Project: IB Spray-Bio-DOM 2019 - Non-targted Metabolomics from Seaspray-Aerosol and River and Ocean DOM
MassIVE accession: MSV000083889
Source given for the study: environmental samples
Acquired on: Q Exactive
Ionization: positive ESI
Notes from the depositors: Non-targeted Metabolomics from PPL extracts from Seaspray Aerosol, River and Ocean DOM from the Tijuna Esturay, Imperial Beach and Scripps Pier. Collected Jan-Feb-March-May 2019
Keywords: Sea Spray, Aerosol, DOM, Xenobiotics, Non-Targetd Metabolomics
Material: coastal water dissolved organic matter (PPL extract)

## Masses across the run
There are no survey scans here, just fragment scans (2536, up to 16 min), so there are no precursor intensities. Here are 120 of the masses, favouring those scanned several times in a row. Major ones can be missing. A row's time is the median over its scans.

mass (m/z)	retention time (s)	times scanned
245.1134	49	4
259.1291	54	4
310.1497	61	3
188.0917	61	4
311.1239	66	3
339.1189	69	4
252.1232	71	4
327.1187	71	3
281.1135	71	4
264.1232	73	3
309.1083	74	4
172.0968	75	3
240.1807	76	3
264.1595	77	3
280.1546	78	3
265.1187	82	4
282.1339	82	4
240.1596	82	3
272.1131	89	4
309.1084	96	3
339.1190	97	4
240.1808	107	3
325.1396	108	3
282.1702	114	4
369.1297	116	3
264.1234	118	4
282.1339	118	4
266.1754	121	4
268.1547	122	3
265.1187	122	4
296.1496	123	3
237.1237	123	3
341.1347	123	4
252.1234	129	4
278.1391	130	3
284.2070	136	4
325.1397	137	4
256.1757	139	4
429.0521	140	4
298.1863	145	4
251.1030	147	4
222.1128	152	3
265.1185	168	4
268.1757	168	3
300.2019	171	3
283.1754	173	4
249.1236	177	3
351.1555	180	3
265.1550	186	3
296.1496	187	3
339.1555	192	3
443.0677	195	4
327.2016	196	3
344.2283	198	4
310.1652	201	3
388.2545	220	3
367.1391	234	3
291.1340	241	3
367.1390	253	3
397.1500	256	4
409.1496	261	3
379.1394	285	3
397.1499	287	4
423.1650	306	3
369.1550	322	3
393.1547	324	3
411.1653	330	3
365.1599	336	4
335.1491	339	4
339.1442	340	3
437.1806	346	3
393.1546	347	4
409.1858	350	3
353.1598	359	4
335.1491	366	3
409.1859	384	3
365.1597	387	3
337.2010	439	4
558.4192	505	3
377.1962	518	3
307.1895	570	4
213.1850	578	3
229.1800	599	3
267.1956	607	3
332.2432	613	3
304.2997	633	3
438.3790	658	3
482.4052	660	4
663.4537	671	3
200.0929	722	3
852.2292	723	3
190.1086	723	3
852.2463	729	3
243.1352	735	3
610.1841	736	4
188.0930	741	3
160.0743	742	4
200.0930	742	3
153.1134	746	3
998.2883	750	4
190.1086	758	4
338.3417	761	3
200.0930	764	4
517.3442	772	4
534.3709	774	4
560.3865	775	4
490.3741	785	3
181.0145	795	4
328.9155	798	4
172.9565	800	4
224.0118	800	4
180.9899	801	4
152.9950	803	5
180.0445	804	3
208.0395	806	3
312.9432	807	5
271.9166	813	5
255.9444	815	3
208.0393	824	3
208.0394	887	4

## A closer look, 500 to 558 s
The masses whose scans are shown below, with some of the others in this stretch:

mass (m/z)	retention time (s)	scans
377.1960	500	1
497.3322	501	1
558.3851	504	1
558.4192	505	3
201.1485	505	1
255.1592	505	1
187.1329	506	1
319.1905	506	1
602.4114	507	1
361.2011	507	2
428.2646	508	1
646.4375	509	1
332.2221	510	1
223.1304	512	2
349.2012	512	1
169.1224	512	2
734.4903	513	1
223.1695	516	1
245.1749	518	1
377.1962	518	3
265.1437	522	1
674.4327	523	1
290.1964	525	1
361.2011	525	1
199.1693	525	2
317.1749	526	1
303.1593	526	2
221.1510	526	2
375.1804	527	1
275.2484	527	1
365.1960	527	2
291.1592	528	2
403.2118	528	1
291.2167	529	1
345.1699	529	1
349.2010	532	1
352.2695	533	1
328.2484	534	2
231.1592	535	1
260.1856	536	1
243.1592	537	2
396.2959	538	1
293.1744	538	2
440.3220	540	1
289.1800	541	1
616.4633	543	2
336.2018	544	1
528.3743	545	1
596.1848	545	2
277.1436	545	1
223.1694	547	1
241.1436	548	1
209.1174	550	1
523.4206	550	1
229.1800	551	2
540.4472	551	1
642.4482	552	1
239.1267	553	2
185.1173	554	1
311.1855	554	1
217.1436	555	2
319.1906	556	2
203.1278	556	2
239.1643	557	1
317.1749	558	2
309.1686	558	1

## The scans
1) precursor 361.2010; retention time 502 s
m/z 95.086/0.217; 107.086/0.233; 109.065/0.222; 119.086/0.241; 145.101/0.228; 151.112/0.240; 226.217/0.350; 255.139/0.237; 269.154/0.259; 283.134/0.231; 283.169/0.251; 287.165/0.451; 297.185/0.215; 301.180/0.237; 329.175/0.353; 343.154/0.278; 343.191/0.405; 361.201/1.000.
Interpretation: The ion is C21H29O5+. Estimated probability 1.00.
Annotated peaks:
  361.201 precursor
  343.191 C21H27O4+ loss of H2O
  329.175 C20H25O4+ loss of CH4O
  301.180 C19H25O3+ loss of C2H4O2
  297.185 C20H25O2+ loss of CH2O2 + H2O
  287.165 C18H23O3+ loss of C3H6O2
  283.169 C19H23O2+ loss of C2H6O3
  283.134 C18H19O3+
  269.154 C18H21O2+ loss of C3H8O3
  255.139 C17H19O2+
  151.112 C10H15O+
  145.101 C11H13+
  119.086 C9H11+
  109.065 C7H9O+
  107.086 C8H11+
  95.086 C7H11+

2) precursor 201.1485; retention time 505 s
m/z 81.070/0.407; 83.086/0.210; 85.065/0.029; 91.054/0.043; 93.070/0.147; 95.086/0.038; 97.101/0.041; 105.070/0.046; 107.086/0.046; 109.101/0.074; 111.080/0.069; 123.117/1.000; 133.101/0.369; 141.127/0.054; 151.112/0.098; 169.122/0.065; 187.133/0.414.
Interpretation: The ion is C11H21O3+. Estimated probability 1.00.
Annotated peaks:
  187.133 C10H19O3+ loss of CH2
  169.122 C10H17O2+ loss of CH4O
  151.112 C10H15O+
  141.127 C9H17O+ loss of C2H4O2
  133.101 C10H13+
  123.117 C9H15+ loss of C2H6O3
  111.080 C7H11O+ loss of C4H10O2
  109.101 C8H13+ loss of C3H8O3
  107.086 C8H11+
  105.070 C8H9+
  97.101 C7H13+
  93.070 C7H9+
  91.054 C7H7+
  83.086 C6H11+
  81.070 C6H9+

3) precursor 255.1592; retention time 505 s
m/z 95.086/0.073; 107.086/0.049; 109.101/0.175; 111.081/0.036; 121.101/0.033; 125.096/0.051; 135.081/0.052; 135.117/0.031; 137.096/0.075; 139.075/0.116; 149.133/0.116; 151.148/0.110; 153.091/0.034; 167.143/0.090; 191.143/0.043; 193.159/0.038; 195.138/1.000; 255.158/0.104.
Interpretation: The ion is C14H23O4+. Estimated probability 0.99.
Annotated peaks:
  255.158 precursor
  195.138 C12H19O2+ loss of C2H4O2
  191.143 C13H19O+ loss of CH2O2 + H2O
  167.143 C11H19O+ loss of C3H4O3
  151.148 C11H19+
  149.133 C11H17+
  139.075 C8H11O2+
  137.096 C9H13O+
  135.081 C9H11O+
  125.096 C8H13O+
  109.101 C8H13+
  107.086 C8H11+
  95.086 C7H11+

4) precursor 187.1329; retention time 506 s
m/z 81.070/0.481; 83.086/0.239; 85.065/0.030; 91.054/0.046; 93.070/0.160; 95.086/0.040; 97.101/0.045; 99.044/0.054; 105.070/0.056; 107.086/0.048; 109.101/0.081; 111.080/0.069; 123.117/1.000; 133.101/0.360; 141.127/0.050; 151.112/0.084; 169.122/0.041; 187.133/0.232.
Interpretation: The ion is C10H19O3+. Estimated probability 1.00.
Annotated peaks:
  187.133 precursor
  169.122 C10H17O2+ loss of H2O
  151.112 C10H15O+ loss of 2 H2O
  141.127 C9H17O+ loss of CH2O2
  133.101 C10H13+ loss of 3 H2O
  123.117 C9H15+ loss of CH2O2 + H2O
  111.080 C7H11O+ loss of C3H8O2
  109.101 C8H13+ loss of C2H6O3
  107.086 C8H11+
  105.070 C8H9+
  99.044 C5H7O2+ loss of C5H12O
  97.101 C7H13+ loss of C3H6O3
  95.086 C7H11+ loss of C3H8O3
  93.070 C7H9+
  91.054 C7H7+
  83.086 C6H11+
  81.070 C6H9+

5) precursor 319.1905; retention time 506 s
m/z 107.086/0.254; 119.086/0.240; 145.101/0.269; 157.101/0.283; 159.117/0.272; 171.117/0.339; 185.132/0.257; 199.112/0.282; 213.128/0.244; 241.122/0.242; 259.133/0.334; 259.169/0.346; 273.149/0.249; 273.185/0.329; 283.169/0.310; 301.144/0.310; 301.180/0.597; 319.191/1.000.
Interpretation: The ion is C19H27O4+. Estimated probability 1.00.
Annotated peaks:
  319.191 precursor
  301.180 C19H25O3+ loss of H2O
  283.169 C19H23O2+ loss of 2 H2O
  273.185 C18H25O2+ loss of CH2O2
  273.149 C17H21O3+ loss of C2H6O
  259.169 C17H23O2+ loss of C2H4O2
  259.133 C16H19O3+ loss of C3H8O
  241.122 C16H17O2+
  213.128 C15H17O+
  199.112 C14H15O+
  185.132 C14H17+
  171.117 C13H15+
  159.117 C12H15+
  157.101 C12H13+
  145.101 C11H13+
  119.086 C9H11+
  107.086 C8H11+

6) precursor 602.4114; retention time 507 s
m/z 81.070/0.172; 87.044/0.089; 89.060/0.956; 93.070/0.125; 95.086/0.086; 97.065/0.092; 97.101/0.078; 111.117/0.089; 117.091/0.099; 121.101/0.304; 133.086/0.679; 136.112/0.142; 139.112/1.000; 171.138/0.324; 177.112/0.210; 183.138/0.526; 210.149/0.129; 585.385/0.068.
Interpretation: Likely formula C28H56O12 ([M+NH4]+, ion C28H60NO12+). Estimated probability 0.99. Likely class: Fatty Acyls.
Annotated peaks:
  585.385 C28H57O12+ loss of NH3
  210.149 C12H20NO2+
  183.138 C11H19O2+
  177.112 C8H17O4+
  171.138 C10H19O2+
  139.112 C9H15O+
  133.086 C6H13O3+
  121.101 C9H13+
  117.091 C6H13O2+
  111.117 C8H15+
  97.101 C7H13+
  97.065 C6H9O+
  95.086 C7H11+
  93.070 C7H9+
  89.060 C4H9O2+
  87.044 C4H7O2+
  81.070 C6H9+

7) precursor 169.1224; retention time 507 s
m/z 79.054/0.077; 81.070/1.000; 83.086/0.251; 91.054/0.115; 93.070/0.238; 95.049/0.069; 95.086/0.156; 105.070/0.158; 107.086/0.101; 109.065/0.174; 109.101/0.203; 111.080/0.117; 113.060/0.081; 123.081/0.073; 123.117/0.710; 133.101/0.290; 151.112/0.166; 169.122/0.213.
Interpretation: The ion is C10H17O2+. Estimated probability 1.00.
Annotated peaks:
  169.122 precursor
  151.112 C10H15O+ loss of H2O
  133.101 C10H13+ loss of 2 H2O
  123.117 C9H15+ loss of CH2O2
  123.081 C8H11O+ loss of C2H6O
  113.060 C6H9O2+ loss of C4H8
  111.080 C7H11O+ loss of C3H6O
  109.101 C8H13+ loss of C2H4O2
  109.065 C7H9O+ loss of C3H8O
  107.086 C8H11+ loss of C2H6O2
  105.070 C8H9+
  95.086 C7H11+ loss of C3H6O2
  95.049 C6H7O+ loss of C4H10O
  93.070 C7H9+ loss of C3H8O2
  91.054 C7H7+
  83.086 C6H11+ loss of C4H6O2
  81.070 C6H9+ loss of C4H8O2
  79.054 C6H7+ loss of C4H10O2

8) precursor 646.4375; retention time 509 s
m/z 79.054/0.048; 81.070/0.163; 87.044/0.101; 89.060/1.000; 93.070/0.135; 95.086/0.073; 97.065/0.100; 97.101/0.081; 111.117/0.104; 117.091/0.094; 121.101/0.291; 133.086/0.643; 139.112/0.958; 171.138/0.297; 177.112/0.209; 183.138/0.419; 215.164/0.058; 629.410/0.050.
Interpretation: Likely formula C30H60O13 ([M+NH4]+, ion C30H64NO13+). Estimated probability 1.00. Likely class: Fatty Acyls.
Annotated peaks:
  629.410 C30H61O13+ loss of NH3
  215.164 C12H23O3+
  183.138 C11H19O2+
  177.112 C8H17O4+
  171.138 C10H19O2+
  139.112 C9H15O+
  133.086 C6H13O3+
  121.101 C9H13+
  117.091 C6H13O2+
  111.117 C8H15+
  97.101 C7H13+
  97.065 C6H9O+
  95.086 C7H11+
  93.070 C7H9+
  89.060 C4H9O2+
  87.044 C4H7O2+
  81.070 C6H9+
  79.054 C6H7+

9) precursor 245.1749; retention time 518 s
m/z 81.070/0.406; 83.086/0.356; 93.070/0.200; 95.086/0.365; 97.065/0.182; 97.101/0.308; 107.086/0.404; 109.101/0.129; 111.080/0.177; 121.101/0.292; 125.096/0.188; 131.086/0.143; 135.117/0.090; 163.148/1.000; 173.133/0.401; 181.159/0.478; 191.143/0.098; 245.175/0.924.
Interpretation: C13H24O4, [M+H]+: Brassylic acid or an isomer (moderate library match). O=C(O)CCCCCCCCCCCC(=O)O Branching and double-bond position are not determined by this spectrum. Compound class: Lipids and lipid-like molecules / Fatty Acyls.
Annotated peaks:
  245.175 precursor
  191.143 C13H19O+ loss of 3 H2O
  181.159 C12H21O+ loss of CH2O2 + H2O
  173.133 C13H17+
  163.148 C12H19+
  135.117 C10H15+
  131.086 C10H11+
  125.096 C8H13O+
  121.101 C9H13+
  111.080 C7H11O+
  109.101 C8H13+
  107.086 C8H11+
  97.101 C7H13+
  97.065 C6H9O+
  95.086 C7H11+
  93.070 C7H9+
  83.086 C6H11+
  81.070 C6H9+

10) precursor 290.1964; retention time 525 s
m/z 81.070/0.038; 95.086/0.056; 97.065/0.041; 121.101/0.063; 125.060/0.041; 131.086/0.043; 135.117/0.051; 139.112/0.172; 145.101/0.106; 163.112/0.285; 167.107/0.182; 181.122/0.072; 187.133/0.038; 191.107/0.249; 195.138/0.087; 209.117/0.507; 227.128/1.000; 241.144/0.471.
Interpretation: The ion is C14H28NO5+. Estimated probability 1.00.
Annotated peaks:
  241.144 C13H21O4+
  227.128 C12H19O4+
  209.117 C12H17O3+
  195.138 C12H19O2+
  191.107 C12H15O2+
  181.122 C11H17O2+
  163.112 C11H15O+
  145.101 C11H13+
  139.112 C9H15O+
  135.117 C10H15+
  131.086 C10H11+
  125.060 C7H9O2+
  121.101 C9H13+
  97.065 C6H9O+
  95.086 C7H11+

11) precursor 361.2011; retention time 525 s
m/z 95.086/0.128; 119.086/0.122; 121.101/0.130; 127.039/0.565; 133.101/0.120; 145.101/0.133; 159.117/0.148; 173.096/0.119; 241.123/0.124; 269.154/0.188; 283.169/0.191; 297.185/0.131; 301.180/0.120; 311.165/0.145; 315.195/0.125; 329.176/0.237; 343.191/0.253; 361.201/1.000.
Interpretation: The ion is C21H29O5+. Estimated probability 1.00.
Annotated peaks:
  361.201 precursor
  343.191 C21H27O4+ loss of H2O
  329.176 C20H25O4+ loss of CH4O
  315.195 C20H27O3+ loss of CH2O2
  311.165 C20H23O3+
  301.180 C19H25O3+ loss of C2H4O2
  297.185 C20H25O2+ loss of CH2O2 + H2O
  283.169 C19H23O2+ loss of C2H6O3
  269.154 C18H21O2+ loss of C3H8O3
  241.123 C16H17O2+
  173.096 C12H13O+
  159.117 C12H15+
  145.101 C11H13+
  133.101 C10H13+
  127.039 C6H7O3+
  121.101 C9H13+
  119.086 C9H11+
  95.086 C7H11+

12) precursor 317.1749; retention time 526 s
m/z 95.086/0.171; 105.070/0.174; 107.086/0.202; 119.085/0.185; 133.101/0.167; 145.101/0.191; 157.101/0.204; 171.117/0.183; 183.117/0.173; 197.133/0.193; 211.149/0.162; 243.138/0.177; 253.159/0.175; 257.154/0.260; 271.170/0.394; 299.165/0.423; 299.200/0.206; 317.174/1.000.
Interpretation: The ion is C19H25O4+. Estimated probability 1.00.
Annotated peaks:
  317.174 precursor
  299.165 C19H23O3+ loss of H2O
  271.170 C18H23O2+ loss of CH2O2
  257.154 C17H21O2+ loss of C2H4O2
  253.159 C18H21O+ loss of CH2O2 + H2O
  243.138 C16H19O2+ loss of C3H6O2
  211.149 C16H19+
  197.133 C15H17+
  183.117 C14H15+
  171.117 C13H15+
  157.101 C12H13+
  145.101 C11H13+
  133.101 C10H13+
  119.085 C9H11+
  107.086 C8H11+
  105.070 C8H9+
  95.086 C7H11+

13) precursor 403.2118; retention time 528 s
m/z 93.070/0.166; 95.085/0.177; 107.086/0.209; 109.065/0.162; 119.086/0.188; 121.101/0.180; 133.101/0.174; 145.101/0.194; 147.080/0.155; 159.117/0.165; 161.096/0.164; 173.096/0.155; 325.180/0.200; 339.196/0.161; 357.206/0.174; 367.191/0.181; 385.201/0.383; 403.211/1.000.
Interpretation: The ion is C23H31O6+. Estimated probability 1.00.
Annotated peaks:
  403.211 precursor
  385.201 C23H29O5+ loss of H2O
  367.191 C23H27O4+ loss of 2 H2O
  357.206 C22H29O4+ loss of CH2O2
  339.196 C22H27O3+ loss of CH2O2 + H2O
  325.180 C21H25O3+ loss of C2H6O3
  173.096 C12H13O+
  161.096 C11H13O+
  159.117 C12H15+
  147.080 C10H11O+
  145.101 C11H13+
  133.101 C10H13+
  121.101 C9H13+
  119.086 C9H11+
  109.065 C7H9O+
  107.086 C8H11+
  95.085 C7H11+
  93.070 C7H9+

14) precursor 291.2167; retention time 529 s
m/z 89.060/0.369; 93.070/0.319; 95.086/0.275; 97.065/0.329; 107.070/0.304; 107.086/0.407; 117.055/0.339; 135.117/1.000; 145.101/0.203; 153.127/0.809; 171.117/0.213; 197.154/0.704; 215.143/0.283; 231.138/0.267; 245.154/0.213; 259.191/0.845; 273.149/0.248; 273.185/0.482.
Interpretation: Likely formula C15H30O5 ([M+H]+, ion C15H31O5+). Estimated probability 0.99. Likely class: Fatty Acyls.
Annotated peaks:
  259.191 C14H27O4+ loss of CH4O
  197.154 C12H21O2+
  153.127 C10H17O+
  145.101 C11H13+
  135.117 C10H15+
  117.055 C5H9O3+
  107.086 C8H11+
  107.070 C4H11O3+
  97.065 C6H9O+
  95.086 C7H11+
  93.070 C7H9+
  89.060 C4H9O2+

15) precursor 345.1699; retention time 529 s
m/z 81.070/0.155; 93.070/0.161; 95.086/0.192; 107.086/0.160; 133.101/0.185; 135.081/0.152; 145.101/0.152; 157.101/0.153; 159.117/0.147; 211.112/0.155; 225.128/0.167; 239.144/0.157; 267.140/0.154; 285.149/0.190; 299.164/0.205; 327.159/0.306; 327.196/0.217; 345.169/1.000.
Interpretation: The ion is C20H25O5+. Estimated probability 1.00.
Annotated peaks:
  345.169 precursor
  327.159 C20H23O4+ loss of H2O
  299.164 C19H23O3+ loss of CH2O2
  285.149 C18H21O3+ loss of C2H4O2
  239.144 C17H19O+
  225.128 C16H17O+
  211.112 C15H15O+
  159.117 C12H15+
  157.101 C12H13+
  145.101 C11H13+
  135.081 C9H11O+
  133.101 C10H13+
  107.086 C8H11+
  95.086 C7H11+
  93.070 C7H9+
  81.070 C6H9+

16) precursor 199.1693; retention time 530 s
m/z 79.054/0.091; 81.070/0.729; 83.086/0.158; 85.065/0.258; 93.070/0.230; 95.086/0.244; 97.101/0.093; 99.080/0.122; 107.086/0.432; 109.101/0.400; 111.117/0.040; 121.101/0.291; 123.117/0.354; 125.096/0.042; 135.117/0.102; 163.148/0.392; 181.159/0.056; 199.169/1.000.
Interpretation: The ion is C12H23O2+. Estimated probability 1.00.
Annotated peaks:
  199.169 precursor
  181.159 C12H21O+ loss of H2O
  163.148 C12H19+ loss of 2 H2O
  135.117 C10H15+
  125.096 C8H13O+ loss of C4H10O
  123.117 C9H15+ loss of C3H8O2
  121.101 C9H13+
  111.117 C8H15+ loss of C4H8O2
  109.101 C8H13+ loss of C4H10O2
  107.086 C8H11+
  99.080 C6H11O+
  97.101 C7H13+
  95.086 C7H11+
  93.070 C7H9+
  85.065 C5H9O+
  83.086 C6H11+
  81.070 C6H9+
  79.054 C6H7+

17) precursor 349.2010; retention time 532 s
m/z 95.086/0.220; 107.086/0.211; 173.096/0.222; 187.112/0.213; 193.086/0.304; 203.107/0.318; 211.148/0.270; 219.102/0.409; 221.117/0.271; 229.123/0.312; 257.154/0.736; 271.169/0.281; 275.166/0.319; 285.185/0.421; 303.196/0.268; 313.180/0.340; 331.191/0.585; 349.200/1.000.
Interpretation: The ion is C20H29O5+. Estimated probability 1.00.
Annotated peaks:
  349.200 precursor
  331.191 C20H27O4+ loss of H2O
  313.180 C20H25O3+ loss of 2 H2O
  303.196 C19H27O3+ loss of CH2O2
  285.185 C19H25O2+ loss of CH2O2 + H2O
  271.169 C18H23O2+ loss of C2H6O3
  257.154 C17H21O2+ loss of C3H8O3
  229.123 C15H17O2+
  221.117 C13H17O3+
  219.102 C13H15O3+
  211.148 C16H19+
  203.107 C13H15O2+
  193.086 C11H13O3+
  187.112 C13H15O+
  173.096 C12H13O+
  107.086 C8H11+
  95.086 C7H11+

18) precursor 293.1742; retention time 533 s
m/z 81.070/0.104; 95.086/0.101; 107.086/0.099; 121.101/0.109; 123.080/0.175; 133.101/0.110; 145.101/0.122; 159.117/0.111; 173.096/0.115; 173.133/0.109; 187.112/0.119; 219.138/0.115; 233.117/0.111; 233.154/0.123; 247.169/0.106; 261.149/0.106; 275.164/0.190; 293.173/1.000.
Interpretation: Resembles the [M+H]+ spectrum of parthenolide (C=C1C(=O)OC2C1CCC(C)=CCCC1(C)OC21, m/z 249.1485); the precursor differs by +C2H4O. 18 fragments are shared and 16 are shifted. So [M+H]+ of C17H24O4. The scaffold is a hypothesis.
Annotated peaks:
  293.173 precursor
  275.164 C17H23O3+ loss of H2O
  247.169 C16H23O2+ loss of CH2O2
  233.154 C15H21O2+ loss of C2H4O2
  233.117 C14H17O3+ loss of C3H8O
  219.138 C14H19O2+ loss of C3H6O2
  187.112 C13H15O+
  173.096 C12H13O+
  159.117 C12H15+
  145.101 C11H13+
  133.101 C10H13+
  123.080 C8H11O+
  121.101 C9H13+
  107.086 C8H11+
  95.086 C7H11+
  81.070 C6H9+

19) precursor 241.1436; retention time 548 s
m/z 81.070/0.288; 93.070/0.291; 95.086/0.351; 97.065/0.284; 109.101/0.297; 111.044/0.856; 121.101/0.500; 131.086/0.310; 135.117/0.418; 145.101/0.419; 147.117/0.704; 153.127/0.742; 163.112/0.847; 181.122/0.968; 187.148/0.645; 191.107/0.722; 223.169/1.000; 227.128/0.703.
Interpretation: The ion is C13H21O4+. Estimated probability 0.99.
Annotated peaks:
  227.128 C12H19O4+ loss of CH2
  191.107 C12H15O2+
  181.122 C11H17O2+ loss of C2H4O2
  163.112 C11H15O+ loss of C2H6O3
  153.127 C10H17O+ loss of C3H4O3
  147.117 C11H15+ loss of C2H6O4
  145.101 C11H13+
  135.117 C10H15+
  131.086 C10H11+
  121.101 C9H13+
  111.044 C6H7O2+
  109.101 C8H13+
  97.065 C6H9O+
  95.086 C7H11+
  93.070 C7H9+
  81.070 C6H9+
Candidates for C13H20O4 [M+H]+, with the chance of each:
  methyl 7-(3-hydroxy-5-oxocyclopenten-1-yl)heptanoate, COC(=O)CCCCCCC1=CC(O)CC1=O (0.09)
  methyl 7-(2,5-dioxocyclopentyl)heptanoate, COC(=O)CCCCCCC1C(=O)CCC1=O (0.09)
  methyl 7-(2-methyl-5-oxo-2H-furan-4-yl)heptanoate, COC(=O)CCCCCCC1=CC(C)OC1=O (0.04)
  methyl 7-(4-hydroxy-5-oxocyclopenten-1-yl)heptanoate, COC(=O)CCCCCCC1=CCC(O)C1=O (0.04)
  something else (0.74)

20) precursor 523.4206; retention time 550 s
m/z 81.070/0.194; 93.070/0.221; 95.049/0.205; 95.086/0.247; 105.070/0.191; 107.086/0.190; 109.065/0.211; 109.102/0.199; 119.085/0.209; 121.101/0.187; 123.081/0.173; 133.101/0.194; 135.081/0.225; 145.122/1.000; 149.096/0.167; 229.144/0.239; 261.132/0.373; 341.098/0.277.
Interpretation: Small ions: 149.096 C10H13O+, 145.122 C8H17O2+, 135.081 C9H11O+, 133.101 C10H13+, 123.081 C8H11O+, 121.101 C9H13+, 119.085 C9H11+, 109.102 C8H13+, 109.065 C7H9O+, 107.086 C8H11+, 105.070 C8H9+, 95.086 C7H11+, 95.049 C6H7O+, 93.070 C7H9+, 81.070 C6H9+.

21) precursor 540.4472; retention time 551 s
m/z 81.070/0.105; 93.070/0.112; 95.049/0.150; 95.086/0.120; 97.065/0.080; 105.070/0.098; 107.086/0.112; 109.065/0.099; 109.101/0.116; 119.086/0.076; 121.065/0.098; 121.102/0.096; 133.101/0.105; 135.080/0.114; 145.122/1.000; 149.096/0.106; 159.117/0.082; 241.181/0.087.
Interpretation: Ion formula probably C28H62NO8+. This spectrum alone may not be enough to confirm it. Estimated probability 0.62.
Annotated peaks:
  241.181 C14H25O3+
  159.117 C12H15+
  149.096 C10H13O+
  145.122 C8H17O2+
  135.080 C9H11O+
  133.101 C10H13+
  121.102 C9H13+
  121.065 C8H9O+
  119.086 C9H11+
  109.101 C8H13+
  109.065 C7H9O+
  107.086 C8H11+
  105.070 C8H9+
  97.065 C6H9O+
  95.086 C7H11+
  95.049 C6H7O+
  93.070 C7H9+
  81.070 C6H9+
Candidates for C28H58O8 [M+NH4]+, with the chance of each:
  CCCCCCCCCCCCCCOCCOCCOCCOCCOCCOCCOCCO (0.28)
  something else (0.72)

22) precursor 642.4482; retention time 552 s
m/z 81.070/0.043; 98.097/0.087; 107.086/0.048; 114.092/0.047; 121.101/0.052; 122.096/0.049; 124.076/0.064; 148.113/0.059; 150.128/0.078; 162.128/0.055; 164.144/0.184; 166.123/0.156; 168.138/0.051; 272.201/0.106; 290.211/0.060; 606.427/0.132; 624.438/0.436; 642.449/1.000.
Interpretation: Ion formula probably C37H60N3O6+. Estimated probability 0.54.
Annotated peaks:
  642.449 precursor
  624.438 C37H58N3O5+ loss of H2O
  606.427 C37H56N3O4+ loss of 2 H2O
  290.211 C18H28NO2+
  272.201 C18H26NO+
  168.138 C10H18NO+
  166.123 C10H16NO+
  164.144 C11H18N+
  162.128 C11H16N+
  150.128 C10H16N+
  148.113 C10H14N+
  124.076 C7H10NO+
  122.096 C8H12N+
  121.101 C9H13+
  114.092 C6H12NO+
  107.086 C8H11+
  98.097 C6H12N+
  81.070 C6H9+

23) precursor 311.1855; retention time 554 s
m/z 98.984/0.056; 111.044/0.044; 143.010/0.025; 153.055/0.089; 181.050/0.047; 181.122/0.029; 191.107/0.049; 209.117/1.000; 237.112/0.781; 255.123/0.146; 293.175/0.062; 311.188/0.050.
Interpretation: Likely formula C17H26O5 ([M+H]+, ion C17H27O5+). Estimated probability 0.83.
Annotated peaks:
  311.188 precursor
  293.175 C17H25O4+ loss of H2O
  255.123 C13H19O5+ loss of C4H8
  237.112 C13H17O4+ loss of C4H10O
  209.117 C12H17O3+
  191.107 C12H15O2+
  181.050 C9H9O4+
  153.055 C8H9O3+
  111.044 C6H7O2+

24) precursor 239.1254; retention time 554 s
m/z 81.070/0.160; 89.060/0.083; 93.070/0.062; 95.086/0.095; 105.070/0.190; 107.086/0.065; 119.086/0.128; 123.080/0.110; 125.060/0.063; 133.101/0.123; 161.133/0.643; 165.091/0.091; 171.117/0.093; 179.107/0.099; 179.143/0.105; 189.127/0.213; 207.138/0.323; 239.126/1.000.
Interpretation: Ion formula probably C11H20NaO4+.

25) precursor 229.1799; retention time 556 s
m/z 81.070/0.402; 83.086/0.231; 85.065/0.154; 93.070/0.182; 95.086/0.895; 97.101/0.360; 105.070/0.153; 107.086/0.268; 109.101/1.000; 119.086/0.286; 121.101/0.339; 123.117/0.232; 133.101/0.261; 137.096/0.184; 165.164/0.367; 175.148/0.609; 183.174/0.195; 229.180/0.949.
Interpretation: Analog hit: Brassylic acid | O=C(O)CCCCCCCCCCCC(=O)O | [M+H-H2O]+ | delta +2.0157 | +H2. (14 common, 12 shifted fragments) Ion formula C13H25O3+. The formula is firmer than the structure.
Annotated peaks:
  229.180 precursor
  183.174 C12H23O+ loss of CH2O2
  175.148 C13H19+ loss of 3 H2O
  165.164 C12H21+ loss of CH2O2 + H2O
  133.101 C10H13+
  123.117 C9H15+
  121.101 C9H13+
  119.086 C9H11+
  109.101 C8H13+
  107.086 C8H11+
  105.070 C8H9+
  97.101 C7H13+
  95.086 C7H11+
  93.070 C7H9+
  85.065 C5H9O+
  83.086 C6H11+
  81.070 C6H9+

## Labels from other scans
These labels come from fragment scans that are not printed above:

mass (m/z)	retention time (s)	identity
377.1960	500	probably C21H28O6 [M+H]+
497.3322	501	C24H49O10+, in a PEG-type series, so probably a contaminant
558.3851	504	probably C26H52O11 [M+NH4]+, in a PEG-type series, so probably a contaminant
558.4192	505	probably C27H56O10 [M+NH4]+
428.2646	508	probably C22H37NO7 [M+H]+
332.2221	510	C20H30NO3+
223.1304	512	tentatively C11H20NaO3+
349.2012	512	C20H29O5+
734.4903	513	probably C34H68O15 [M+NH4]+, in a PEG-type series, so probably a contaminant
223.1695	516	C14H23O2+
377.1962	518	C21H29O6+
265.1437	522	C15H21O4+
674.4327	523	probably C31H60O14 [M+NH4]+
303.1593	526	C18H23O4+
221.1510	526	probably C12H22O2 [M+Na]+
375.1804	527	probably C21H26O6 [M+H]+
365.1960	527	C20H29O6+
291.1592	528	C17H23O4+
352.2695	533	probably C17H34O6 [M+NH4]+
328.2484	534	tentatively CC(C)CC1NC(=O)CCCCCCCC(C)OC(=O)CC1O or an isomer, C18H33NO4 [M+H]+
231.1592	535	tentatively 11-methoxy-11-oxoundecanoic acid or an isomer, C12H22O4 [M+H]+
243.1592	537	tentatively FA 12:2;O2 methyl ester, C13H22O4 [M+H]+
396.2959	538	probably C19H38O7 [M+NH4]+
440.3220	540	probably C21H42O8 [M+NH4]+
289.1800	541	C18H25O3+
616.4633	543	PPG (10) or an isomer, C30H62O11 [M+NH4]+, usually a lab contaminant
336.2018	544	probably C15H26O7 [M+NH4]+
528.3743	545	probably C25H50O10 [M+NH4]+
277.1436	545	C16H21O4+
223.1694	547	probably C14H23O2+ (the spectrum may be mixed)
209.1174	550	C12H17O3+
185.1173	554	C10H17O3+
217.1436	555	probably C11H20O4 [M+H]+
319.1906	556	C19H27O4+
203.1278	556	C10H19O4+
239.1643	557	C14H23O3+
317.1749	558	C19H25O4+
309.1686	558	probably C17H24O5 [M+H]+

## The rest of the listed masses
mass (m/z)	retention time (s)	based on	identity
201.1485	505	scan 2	C11H21O3+
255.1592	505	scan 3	C14H23O4+
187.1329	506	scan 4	C10H19O3+
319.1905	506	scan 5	C19H27O4+
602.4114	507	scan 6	probably C28H56O12 [M+NH4]+, in a PEG-type series, so probably a contaminant
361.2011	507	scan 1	C21H29O5+
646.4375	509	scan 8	probably C30H60O13 [M+NH4]+, in a PEG-type series, so probably a contaminant
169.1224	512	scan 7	C10H17O2+
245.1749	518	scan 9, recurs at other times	tentatively Brassylic acid or an isomer, C13H24O4 [M+H]+, usually a lab contaminant (perhaps background, or a peak's tail)
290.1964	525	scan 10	C14H28NO5+
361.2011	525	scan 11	C21H29O5+
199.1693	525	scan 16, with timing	probably [M+H]+ of the molecule that gives 221.1510 (C12H22O2)
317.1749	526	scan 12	C19H25O4+
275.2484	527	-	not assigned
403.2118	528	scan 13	C23H31O6+
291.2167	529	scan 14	probably C15H30O5 [M+H]+
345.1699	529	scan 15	C20H25O5+
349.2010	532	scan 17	C20H29O5+
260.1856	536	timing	probably [M+NH4]+ of the molecule that gives 243.1592 (tentatively FA 12:2;O2 methyl ester)
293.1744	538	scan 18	probably C17H24O4 [M+H]+
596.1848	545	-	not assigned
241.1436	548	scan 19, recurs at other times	C13H21O4+ (perhaps background, or a peak's tail)
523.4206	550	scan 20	not assigned
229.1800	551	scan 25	C13H25O3+
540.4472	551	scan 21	tentatively C28H62NO8+
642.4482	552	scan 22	tentatively C37H60N3O6+
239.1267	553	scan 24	tentatively C11H20NaO4+
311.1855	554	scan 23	probably C17H26O5 [M+H]+

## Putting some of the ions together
- At 526 s, 2 masses probably come from one molecule, C12H22O2: 221.1510 [M+Na]+ and 199.1693 [M+H]+.
- At 537 s, 2 masses probably come from one molecule, tentatively FA 12:2;O2 methyl ester (C13H22O4): 243.1592 [M+H]+ and 260.1856 [M+NH4]+.